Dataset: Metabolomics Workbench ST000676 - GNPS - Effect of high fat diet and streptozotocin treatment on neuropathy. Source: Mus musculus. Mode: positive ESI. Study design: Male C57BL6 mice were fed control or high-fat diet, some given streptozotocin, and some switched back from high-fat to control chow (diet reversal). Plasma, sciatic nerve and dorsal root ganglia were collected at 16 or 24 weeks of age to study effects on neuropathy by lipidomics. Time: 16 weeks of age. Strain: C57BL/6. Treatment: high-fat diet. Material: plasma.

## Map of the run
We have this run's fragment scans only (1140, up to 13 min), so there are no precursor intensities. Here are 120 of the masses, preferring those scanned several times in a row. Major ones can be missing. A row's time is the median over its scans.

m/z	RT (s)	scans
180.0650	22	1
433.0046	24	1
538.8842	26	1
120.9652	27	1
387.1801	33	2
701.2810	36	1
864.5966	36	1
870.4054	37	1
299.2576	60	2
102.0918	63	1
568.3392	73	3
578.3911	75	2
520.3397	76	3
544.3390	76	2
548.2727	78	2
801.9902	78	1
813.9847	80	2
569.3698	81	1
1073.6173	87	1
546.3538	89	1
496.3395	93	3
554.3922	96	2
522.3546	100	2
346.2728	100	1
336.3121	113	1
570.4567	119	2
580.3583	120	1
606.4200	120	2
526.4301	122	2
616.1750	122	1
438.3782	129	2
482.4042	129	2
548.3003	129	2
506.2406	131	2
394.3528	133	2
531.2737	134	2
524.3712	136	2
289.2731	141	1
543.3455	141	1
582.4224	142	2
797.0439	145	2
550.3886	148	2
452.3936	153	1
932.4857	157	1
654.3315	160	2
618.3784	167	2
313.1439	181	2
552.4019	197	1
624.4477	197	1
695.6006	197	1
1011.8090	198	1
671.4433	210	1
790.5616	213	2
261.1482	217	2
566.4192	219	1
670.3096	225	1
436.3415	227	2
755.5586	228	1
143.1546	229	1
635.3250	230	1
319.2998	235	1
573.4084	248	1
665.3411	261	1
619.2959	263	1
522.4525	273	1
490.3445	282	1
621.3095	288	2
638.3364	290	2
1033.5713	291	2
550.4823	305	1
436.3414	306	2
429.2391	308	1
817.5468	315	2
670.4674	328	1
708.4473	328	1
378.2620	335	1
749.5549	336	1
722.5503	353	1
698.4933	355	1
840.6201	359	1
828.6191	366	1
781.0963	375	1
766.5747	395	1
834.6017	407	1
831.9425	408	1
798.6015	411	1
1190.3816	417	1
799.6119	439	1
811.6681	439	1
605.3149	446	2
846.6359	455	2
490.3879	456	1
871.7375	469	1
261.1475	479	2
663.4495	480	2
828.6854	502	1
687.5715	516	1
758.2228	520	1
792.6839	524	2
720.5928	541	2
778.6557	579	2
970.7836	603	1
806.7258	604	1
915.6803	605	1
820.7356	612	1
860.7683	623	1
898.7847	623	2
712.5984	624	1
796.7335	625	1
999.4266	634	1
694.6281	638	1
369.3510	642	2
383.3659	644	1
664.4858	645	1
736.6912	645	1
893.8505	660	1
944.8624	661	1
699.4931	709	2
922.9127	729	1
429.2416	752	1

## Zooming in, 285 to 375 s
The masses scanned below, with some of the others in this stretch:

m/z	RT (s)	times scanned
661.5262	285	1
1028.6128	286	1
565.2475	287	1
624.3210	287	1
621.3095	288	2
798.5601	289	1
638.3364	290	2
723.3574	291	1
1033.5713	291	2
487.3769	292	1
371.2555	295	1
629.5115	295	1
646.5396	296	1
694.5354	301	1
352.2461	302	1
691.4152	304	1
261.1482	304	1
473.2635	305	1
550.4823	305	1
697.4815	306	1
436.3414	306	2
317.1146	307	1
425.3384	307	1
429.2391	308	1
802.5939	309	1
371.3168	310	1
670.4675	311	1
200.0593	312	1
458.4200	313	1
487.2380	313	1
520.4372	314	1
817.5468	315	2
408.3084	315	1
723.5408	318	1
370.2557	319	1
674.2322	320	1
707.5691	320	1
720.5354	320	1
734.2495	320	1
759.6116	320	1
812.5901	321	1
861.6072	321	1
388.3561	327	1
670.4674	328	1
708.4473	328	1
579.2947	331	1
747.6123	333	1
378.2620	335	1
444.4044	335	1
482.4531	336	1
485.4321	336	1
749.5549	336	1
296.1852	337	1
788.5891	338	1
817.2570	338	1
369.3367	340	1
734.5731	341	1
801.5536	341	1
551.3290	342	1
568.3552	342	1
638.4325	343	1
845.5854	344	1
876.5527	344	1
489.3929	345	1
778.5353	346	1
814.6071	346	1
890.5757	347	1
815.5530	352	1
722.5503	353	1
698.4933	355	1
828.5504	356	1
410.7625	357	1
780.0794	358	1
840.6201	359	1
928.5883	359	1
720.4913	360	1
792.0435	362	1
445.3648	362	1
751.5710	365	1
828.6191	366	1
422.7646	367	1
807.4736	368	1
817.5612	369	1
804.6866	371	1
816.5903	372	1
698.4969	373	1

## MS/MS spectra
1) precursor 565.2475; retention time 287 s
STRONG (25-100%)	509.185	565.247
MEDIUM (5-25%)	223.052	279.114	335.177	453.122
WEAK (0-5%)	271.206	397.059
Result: Best ion formula, uncertain: C29H43O7P2+. (p = 0.58).
Peak assignments: 565.247 = precursor | 509.185 = C25H35O7P2+ (C4H8 lost) | 453.122 = C21H27O7P2+ (C8H16 lost) | 397.059 = C17H19O7P2+ (C12H24 lost) | 279.114 = C15H20O3P+ | 271.206 = C19H27O+ | 223.052 = C11H12O3P+

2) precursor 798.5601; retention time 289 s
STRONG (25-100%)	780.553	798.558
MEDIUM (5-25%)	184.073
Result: A weak lead: PC 36:4;O, C44H80NO9P, [M+H]+. (p = 0.59).
Peak assignments: 798.558 = precursor | 780.553 = C44H79NO8P+ (H2O lost) | 184.073 = C5H15NO4P+

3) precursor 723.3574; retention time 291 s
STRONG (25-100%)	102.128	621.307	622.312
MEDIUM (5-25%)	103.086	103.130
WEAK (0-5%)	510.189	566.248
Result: Small ions: 103.086 C4H11N2O+, 102.128 C6H16N+.

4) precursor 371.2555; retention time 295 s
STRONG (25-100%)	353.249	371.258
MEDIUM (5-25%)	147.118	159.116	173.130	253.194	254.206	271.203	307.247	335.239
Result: [M+H-2H2O]+ of C24H38O5; a weak lead is 3alpha,6beta,7beta-Trihydroxy-5beta-chol-22-en-24-oic Acid, CC(C=CC(=O)O)C1CCC2C3C(O)C(O)C4CC(O)CCC4(C)C3CCC12C or something close to it. (p = 0.51). Class: Steroids and steroid derivatives.
Possible structures (probability): 0.23 3alpha,6beta,7beta-Trihydroxy-5beta-chol-22-en-24-oic Acid, CC(C=CC(=O)O)C1CCC2C3C(O)C(O)C4CC(O)CCC4(C)C3CCC12C as [M+H-2H2O]+ | 0.03 3beta-Hydroxychola-5,16,22-trien-24-oic Acid, CC(C=CC(=O)O)C1=CCC2C3CC=C4CC(O)CCC4(C)C3CCC12C as [M+H]+ | 0.74 something else
Peak assignments: 371.258 = precursor | 353.249 = C24H33O2+ (H2O lost) | 253.194 = C19H25+ (C5H10O3 lost) | 159.116 = C12H15+

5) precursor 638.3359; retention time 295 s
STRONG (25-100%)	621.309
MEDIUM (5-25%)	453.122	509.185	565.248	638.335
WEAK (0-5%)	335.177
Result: Best ion formula, uncertain: C33H54NO7P2+. (p = 0.59).
Possible structures for C33H50O7P2 [M+NH4]+ (probability): 0.39 CC(C)(C)c1ccc(OP2OCC3(CO2)COP(=O)(Oc2ccc(C(C)(C)C)cc2C(C)(C)C)OC3)c(C(C)(C)C)c1 | 0.61 something else
Peak assignments: 638.335 = precursor | 621.309 = C33H51O7P2+ (NH3 lost) | 565.248 = C29H43O7P2+ (C4H11N lost) | 509.185 = C25H35O7P2+ (C8H19N lost) | 453.122 = C21H27O7P2+ (C12H27N lost)

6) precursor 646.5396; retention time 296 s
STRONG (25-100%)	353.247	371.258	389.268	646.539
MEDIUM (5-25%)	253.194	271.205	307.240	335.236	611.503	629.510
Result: Best ion formula, uncertain: C40H72NO5+. (p = 0.65).
Peak assignments: 646.539 = precursor | 629.510 = C40H69O5+ (NH3 lost) | 611.503 = C40H67O4+ (H2O + NH3 lost) | 389.268 = C24H37O4+ | 353.247 = C24H33O2+ | 335.236 = C24H31O+ | 307.240 = C23H31+ | 271.205 = C19H27O+ | 253.194 = C19H25+

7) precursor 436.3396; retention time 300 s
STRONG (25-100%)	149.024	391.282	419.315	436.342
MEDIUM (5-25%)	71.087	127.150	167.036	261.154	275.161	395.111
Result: C26H46NO4+; most likely C26H42O4 as [M+NH4]+. No structure assigned. (p = 0.88). Class: Benzene and substituted derivatives. A better scan would help confirm this.
Peak assignments: 436.342 = precursor | 419.315 = C26H43O4+ (NH3 lost) | 391.282 = C24H39O4+ (C2H7N lost) | 149.024 = C8H5O3+

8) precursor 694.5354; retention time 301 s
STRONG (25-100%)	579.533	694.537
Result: Best ion formula, uncertain: C37H77NO8P+. A better scan would help confirm this.

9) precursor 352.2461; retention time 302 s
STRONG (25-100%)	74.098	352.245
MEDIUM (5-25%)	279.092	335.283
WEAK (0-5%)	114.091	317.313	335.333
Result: Ion formula C20H34NO4+; adduct and structure open. A better scan would help confirm this.

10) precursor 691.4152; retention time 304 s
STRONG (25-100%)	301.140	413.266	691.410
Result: Ion formula C40H60NaO8+; adduct and structure open. A better scan would help confirm this. (p = 0.92).
Peak assignments: 691.410 = precursor | 301.140 = C16H22NaO4+

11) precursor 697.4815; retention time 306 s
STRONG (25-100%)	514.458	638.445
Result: Best ion formula, uncertain: C37H71NaO8P+. Another ion of the same compound would help confirm this.

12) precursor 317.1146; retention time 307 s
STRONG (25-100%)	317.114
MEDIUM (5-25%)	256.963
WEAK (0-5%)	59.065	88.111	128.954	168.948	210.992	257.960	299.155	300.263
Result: Best ion formula, uncertain: C16H22KO4+. Another ion of the same compound would help confirm this.

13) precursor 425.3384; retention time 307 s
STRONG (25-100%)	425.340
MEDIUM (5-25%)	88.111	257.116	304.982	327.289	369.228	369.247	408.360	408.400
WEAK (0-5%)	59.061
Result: Small ions: 88.111 C5H14N+.

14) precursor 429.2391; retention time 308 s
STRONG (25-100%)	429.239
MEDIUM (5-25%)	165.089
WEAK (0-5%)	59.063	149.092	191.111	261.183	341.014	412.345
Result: Best ion formula, uncertain: C24H38KO4+. Another ion of the same compound would help confirm this.

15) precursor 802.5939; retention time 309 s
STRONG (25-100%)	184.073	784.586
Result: C44H85NO9P+; most likely C44H84NO9P as [M+H]+. No structure assigned. (p = 0.80). Class: Glycerophospholipids.
Peak assignments: 784.586 = C44H83NO8P+ (H2O lost) | 184.073 = C5H15NO4P+

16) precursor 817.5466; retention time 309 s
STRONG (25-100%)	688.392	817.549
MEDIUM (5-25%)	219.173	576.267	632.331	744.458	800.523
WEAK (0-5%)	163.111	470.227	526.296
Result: Best ion formula, uncertain: C48H73N4O7+. A better scan would help confirm this. (p = 0.66).
Peak assignments: 817.549 = precursor | 800.523 = C48H70N3O7+ (NH3 lost) | 744.458 = C44H62N3O7+ (C4H11N lost) | 688.392 = C40H54N3O7+ (C8H19N lost) | 632.331 = C36H46N3O7+ (C12H27N lost) | 576.267 = C32H38N3O7+ | 526.296 = C34H40NO4+ | 470.227 = C25H32N3O6+ | 163.111 = C11H15O+

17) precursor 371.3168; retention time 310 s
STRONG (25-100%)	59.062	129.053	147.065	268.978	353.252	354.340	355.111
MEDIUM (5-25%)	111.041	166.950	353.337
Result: Ion formula C22H43O4+; adduct and structure open. A better scan would help confirm this.

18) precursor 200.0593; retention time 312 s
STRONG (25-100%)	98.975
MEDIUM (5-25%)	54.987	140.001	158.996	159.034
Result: Reads as calcium adduct ion (CaC7H14NO3+). (p = 0.58)

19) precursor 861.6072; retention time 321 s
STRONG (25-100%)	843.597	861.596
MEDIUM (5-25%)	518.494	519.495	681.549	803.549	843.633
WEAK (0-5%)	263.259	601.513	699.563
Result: Best ion formula, uncertain: C46H86NO13+. The selected precursor is its M+1 isotope peak.

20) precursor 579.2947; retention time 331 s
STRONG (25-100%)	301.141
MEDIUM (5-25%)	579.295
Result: Best ion formula, uncertain: C32H44NaO8+. A better scan would help confirm this. (p = 0.72).
Peak assignments: 579.295 = precursor | 301.141 = C16H22NaO4+

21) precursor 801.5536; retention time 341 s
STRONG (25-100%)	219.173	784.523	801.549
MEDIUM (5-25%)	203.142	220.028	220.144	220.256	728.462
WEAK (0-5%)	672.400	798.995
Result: Tentatively Irganox 3114, CC(C)(C)c1cc(Cn2c(=O)n(Cc3cc(C(C)(C)C)c(O)c(C(C)(C)C)c3)c(=O)n(Cc3cc(C(C)(C)C)c(O)c(C(C)(C)C)c3)c2=O)cc(C(C)(C)C)c1O (C48H69N3O6, [M+NH4]+). (p = 0.66). Class: Benzene and substituted derivatives.
Possible structures for C48H69N3O6 [M+NH4]+ (probability): 0.66 Irganox 3114, CC(C)(C)c1cc(Cn2c(=O)n(Cc3cc(C(C)(C)C)c(O)c(C(C)(C)C)c3)c(=O)n(Cc3cc(C(C)(C)C)c(O)c(C(C)(C)C)c3)c2=O)cc(C(C)(C)C)c1O | 0.34 something else
Peak assignments: 801.549 = precursor | 784.523 = C48H70N3O6+ (NH3 lost) | 728.462 = C44H62N3O6+ (C4H11N lost) | 672.400 = C40H54N3O6+ (C8H19N lost) | 220.144 = C12H18N3O+ | 203.142 = C14H19O+

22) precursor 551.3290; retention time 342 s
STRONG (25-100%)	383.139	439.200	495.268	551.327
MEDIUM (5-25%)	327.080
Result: Tentatively bis(2,4-ditert-butylphenyl) phenyl phosphate, CC(C)(C)c1ccc(OP(=O)(Oc2ccccc2)Oc2ccc(C(C)(C)C)cc2C(C)(C)C)c(C(C)(C)C)c1 (C34H47O4P, [M+H]+). (p = 0.55). Class: Organic phosphoric acids and derivatives.
Possible structures for C34H47O4P [M+H]+ (probability): 0.55 bis(2,4-ditert-butylphenyl) phenyl phosphate, CC(C)(C)c1ccc(OP(=O)(Oc2ccccc2)Oc2ccc(C(C)(C)C)cc2C(C)(C)C)c(C(C)(C)C)c1 | 0.45 something else
Peak assignments: 551.327 = precursor | 495.268 = C30H40O4P+ (C4H8 lost) | 439.200 = C26H32O4P+ (C8H16 lost) | 383.139 = C22H24O4P+ (C12H24 lost) | 327.080 = C18H16O4P+

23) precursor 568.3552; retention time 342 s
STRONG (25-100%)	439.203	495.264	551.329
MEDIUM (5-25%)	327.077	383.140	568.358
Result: Elutes with scan 22, and the two masses fit one molecule, C34H47O4P, as [M+H]+ there and [M+NH4]+ here. The ion is then C34H51NO4P+.
Possible structures for C34H47O4P [M+NH4]+ (probability): 0.22 bis(2,4-ditert-butylphenyl) phenyl phosphate, CC(C)(C)c1ccc(OP(=O)(Oc2ccccc2)Oc2ccc(C(C)(C)C)cc2C(C)(C)C)c(C(C)(C)C)c1 | 0.12 CC(C)(C)c1ccc(OP(=O)(Oc2ccc(C(C)(C)C)cc2)Oc2ccc(C(C)(C)C)cc2C(C)(C)C)cc1 (in silico) | 0.66 something else
Peak assignments: 568.358 = precursor | 551.329 = C34H48O4P+ (NH3 lost) | 495.264 = C30H40O4P+ (C4H11N lost) | 439.203 = C26H32O4P+ (C8H19N lost) | 383.140 = C22H24O4P+ (C12H27N lost) | 327.077 = C18H16O4P+

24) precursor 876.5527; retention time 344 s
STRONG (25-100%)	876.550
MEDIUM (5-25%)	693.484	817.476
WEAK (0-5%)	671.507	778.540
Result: Likely the lipid PC 42:10 (C50H80NO8P, [M+Na]+). A better scan would help confirm this. (p = 0.81).
Peak assignments: 876.550 = precursor | 817.476 = C47H71NaO8P+ (C3H9N lost)

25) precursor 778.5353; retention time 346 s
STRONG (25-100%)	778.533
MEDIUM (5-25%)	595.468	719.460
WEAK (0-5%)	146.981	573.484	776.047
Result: Best ion formula, uncertain: C42H78NNaO8P+. (p = 0.51).
Peak assignments: 778.533 = precursor | 719.460 = C39H69NaO8P+ (C3H9N lost) | 146.981 = C2H5NaO4P+

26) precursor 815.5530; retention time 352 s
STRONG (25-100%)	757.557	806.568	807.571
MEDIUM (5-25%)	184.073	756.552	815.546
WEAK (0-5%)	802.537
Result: Best ion formula, uncertain: C43H80N2O10P+. Another ion of the same compound would help confirm this.

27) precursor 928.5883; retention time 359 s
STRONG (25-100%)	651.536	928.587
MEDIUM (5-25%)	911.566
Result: A weak lead: PI 40:6, C49H83O13P, [M+NH4]+. (p = 0.58).
Peak assignments: 928.587 = precursor | 911.566 = C49H84O13P+ (NH3 lost)

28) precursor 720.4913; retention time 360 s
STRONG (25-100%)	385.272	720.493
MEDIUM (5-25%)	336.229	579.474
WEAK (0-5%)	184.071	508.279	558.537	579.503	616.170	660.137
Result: A weak lead: PE O-36:7, C41H70NO7P, [M+H]+. (p = 0.56).
Peak assignments: 720.493 = precursor | 508.279 = C27H43NO6P+ | 336.229 = C16H35NO4P+

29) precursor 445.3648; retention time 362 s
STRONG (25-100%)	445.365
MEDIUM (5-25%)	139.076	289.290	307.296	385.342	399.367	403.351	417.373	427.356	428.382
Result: Ion formula C29H49O3+; adduct and structure open. A better scan would help confirm this.

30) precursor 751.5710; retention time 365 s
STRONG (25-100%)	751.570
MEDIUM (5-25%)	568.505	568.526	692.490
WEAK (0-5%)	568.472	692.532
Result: Ion formula C41H81N2NaO6P+; adduct and structure open. A better scan would help confirm this.

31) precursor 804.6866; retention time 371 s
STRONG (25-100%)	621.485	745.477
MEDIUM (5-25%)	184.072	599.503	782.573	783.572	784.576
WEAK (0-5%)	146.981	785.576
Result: Best ion formula, uncertain: C46H95NO7P+. A better scan would help confirm this.

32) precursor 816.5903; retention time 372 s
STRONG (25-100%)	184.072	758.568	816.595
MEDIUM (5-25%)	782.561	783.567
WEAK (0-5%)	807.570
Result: Ion formula C48H83NO7P+; adduct and structure open. A better scan would help confirm this.

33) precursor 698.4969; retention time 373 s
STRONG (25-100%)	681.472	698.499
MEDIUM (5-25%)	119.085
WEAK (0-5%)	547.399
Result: Best ion formula, uncertain: C42H68NO7+. (p = 0.58).
Possible structures for C42H64O7 [M+NH4]+ (probability): 0.14 CCCCCCCCCCCCCCCCCC(=O)OCC(O)C1OC(c2ccc(C)c(C)c2)OC2COC(c3ccc(C)c(C)c3)OC21 | 0.86 something else
Peak assignments: 698.499 = precursor | 681.472 = C42H65O7+ (NH3 lost) | 547.399 = C33H55O6+ (C9H13NO lost) | 119.085 = C9H11+

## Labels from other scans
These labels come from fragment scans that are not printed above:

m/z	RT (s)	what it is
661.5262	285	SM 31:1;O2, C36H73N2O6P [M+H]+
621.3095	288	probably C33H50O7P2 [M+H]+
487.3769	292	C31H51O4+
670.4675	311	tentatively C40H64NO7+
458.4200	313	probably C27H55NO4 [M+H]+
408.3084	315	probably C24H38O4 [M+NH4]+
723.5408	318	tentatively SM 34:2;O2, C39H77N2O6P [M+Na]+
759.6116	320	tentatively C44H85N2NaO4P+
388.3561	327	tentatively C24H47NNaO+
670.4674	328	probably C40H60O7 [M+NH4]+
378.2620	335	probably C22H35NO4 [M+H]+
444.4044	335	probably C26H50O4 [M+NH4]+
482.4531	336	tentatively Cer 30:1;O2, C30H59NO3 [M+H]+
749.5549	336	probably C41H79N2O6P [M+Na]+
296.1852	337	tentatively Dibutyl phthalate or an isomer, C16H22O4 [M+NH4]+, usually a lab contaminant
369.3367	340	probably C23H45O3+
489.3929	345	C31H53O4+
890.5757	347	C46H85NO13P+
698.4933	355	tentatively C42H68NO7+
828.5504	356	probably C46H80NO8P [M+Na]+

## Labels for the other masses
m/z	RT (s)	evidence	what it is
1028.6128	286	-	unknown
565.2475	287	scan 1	tentatively C29H43O7P2+
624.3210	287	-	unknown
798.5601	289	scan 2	tentatively PC 36:4;O, C44H80NO9P [M+H]+
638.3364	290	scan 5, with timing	probably [M+NH4]+ of the molecule that gives 621.3095 (C33H50O7P2)
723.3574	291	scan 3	unknown
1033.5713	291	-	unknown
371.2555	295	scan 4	tentatively 3alpha,6beta,7beta-Trihydroxy-5beta-chol-22-en-24-oic Acid or an isomer, C24H38O5 [M+H-2H2O]+
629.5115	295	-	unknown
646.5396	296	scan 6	tentatively C40H72NO5+
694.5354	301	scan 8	tentatively C37H77NO8P+
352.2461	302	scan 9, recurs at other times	probably C20H34NO4+ (perhaps background, or a peak's tail)
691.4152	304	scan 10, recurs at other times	probably C40H60NaO8+ (perhaps background, or a peak's tail)
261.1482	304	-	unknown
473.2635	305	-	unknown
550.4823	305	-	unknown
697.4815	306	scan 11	tentatively C37H71NaO8P+
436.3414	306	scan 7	probably C26H42O4 [M+NH4]+
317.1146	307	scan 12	tentatively C16H22KO4+
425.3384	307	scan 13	unknown
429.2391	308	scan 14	tentatively C24H38KO4+
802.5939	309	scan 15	probably C44H84NO9P [M+H]+
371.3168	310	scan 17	probably C22H43O4+
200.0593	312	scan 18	probably a calcium adduct ion
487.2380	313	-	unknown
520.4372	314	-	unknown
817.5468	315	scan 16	tentatively C48H73N4O7+
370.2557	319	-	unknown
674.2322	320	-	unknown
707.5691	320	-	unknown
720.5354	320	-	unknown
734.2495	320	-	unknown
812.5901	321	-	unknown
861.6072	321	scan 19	perhaps an isotope peak of C46H86NO13+
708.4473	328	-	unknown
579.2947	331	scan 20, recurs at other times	tentatively C32H44NaO8+ (perhaps background, or a peak's tail)
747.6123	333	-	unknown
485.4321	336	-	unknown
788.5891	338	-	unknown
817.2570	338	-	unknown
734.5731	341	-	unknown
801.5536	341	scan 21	tentatively Irganox 3114, C48H69N3O6 [M+NH4]+, usually a lab contaminant
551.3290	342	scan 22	tentatively bis(2,4-ditert-butylphenyl) phenyl phosphate, C34H47O4P [M+H]+, usually a lab contaminant
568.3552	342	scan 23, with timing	probably [M+NH4]+ of the molecule that gives 551.3290 (tentatively bis(2,4-ditert-butylphenyl) phenyl phosphate), usually a lab contaminant
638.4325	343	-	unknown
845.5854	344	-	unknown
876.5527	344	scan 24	likely PC 42:10, C50H80NO8P [M+Na]+
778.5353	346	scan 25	tentatively C42H78NNaO8P+
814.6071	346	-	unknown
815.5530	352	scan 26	tentatively C43H80N2O10P+
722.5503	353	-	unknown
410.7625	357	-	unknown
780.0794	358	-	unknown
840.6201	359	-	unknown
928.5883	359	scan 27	tentatively PI 40:6, C49H83O13P [M+NH4]+
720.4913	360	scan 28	tentatively PE O-36:7, C41H70NO7P [M+H]+
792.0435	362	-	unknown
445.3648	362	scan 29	probably C29H49O3+
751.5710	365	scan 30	probably C41H81N2NaO6P+
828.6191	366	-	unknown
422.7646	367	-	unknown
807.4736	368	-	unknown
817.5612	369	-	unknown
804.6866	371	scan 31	tentatively C46H95NO7P+
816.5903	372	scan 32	probably C48H83NO7P+
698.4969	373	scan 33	tentatively C42H68NO7+

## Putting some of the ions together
- At 288 s, 2 masses probably come from one molecule, C33H50O7P2: 621.3095 [M+H]+ and 638.3364 [M+NH4]+.
- At 342 s, 2 masses probably come from one molecule, tentatively bis(2,4-ditert-butylphenyl) phenyl phosphate (C34H47O4P), usually a lab contaminant: 551.3290 [M+H]+ and 568.3552 [M+NH4]+.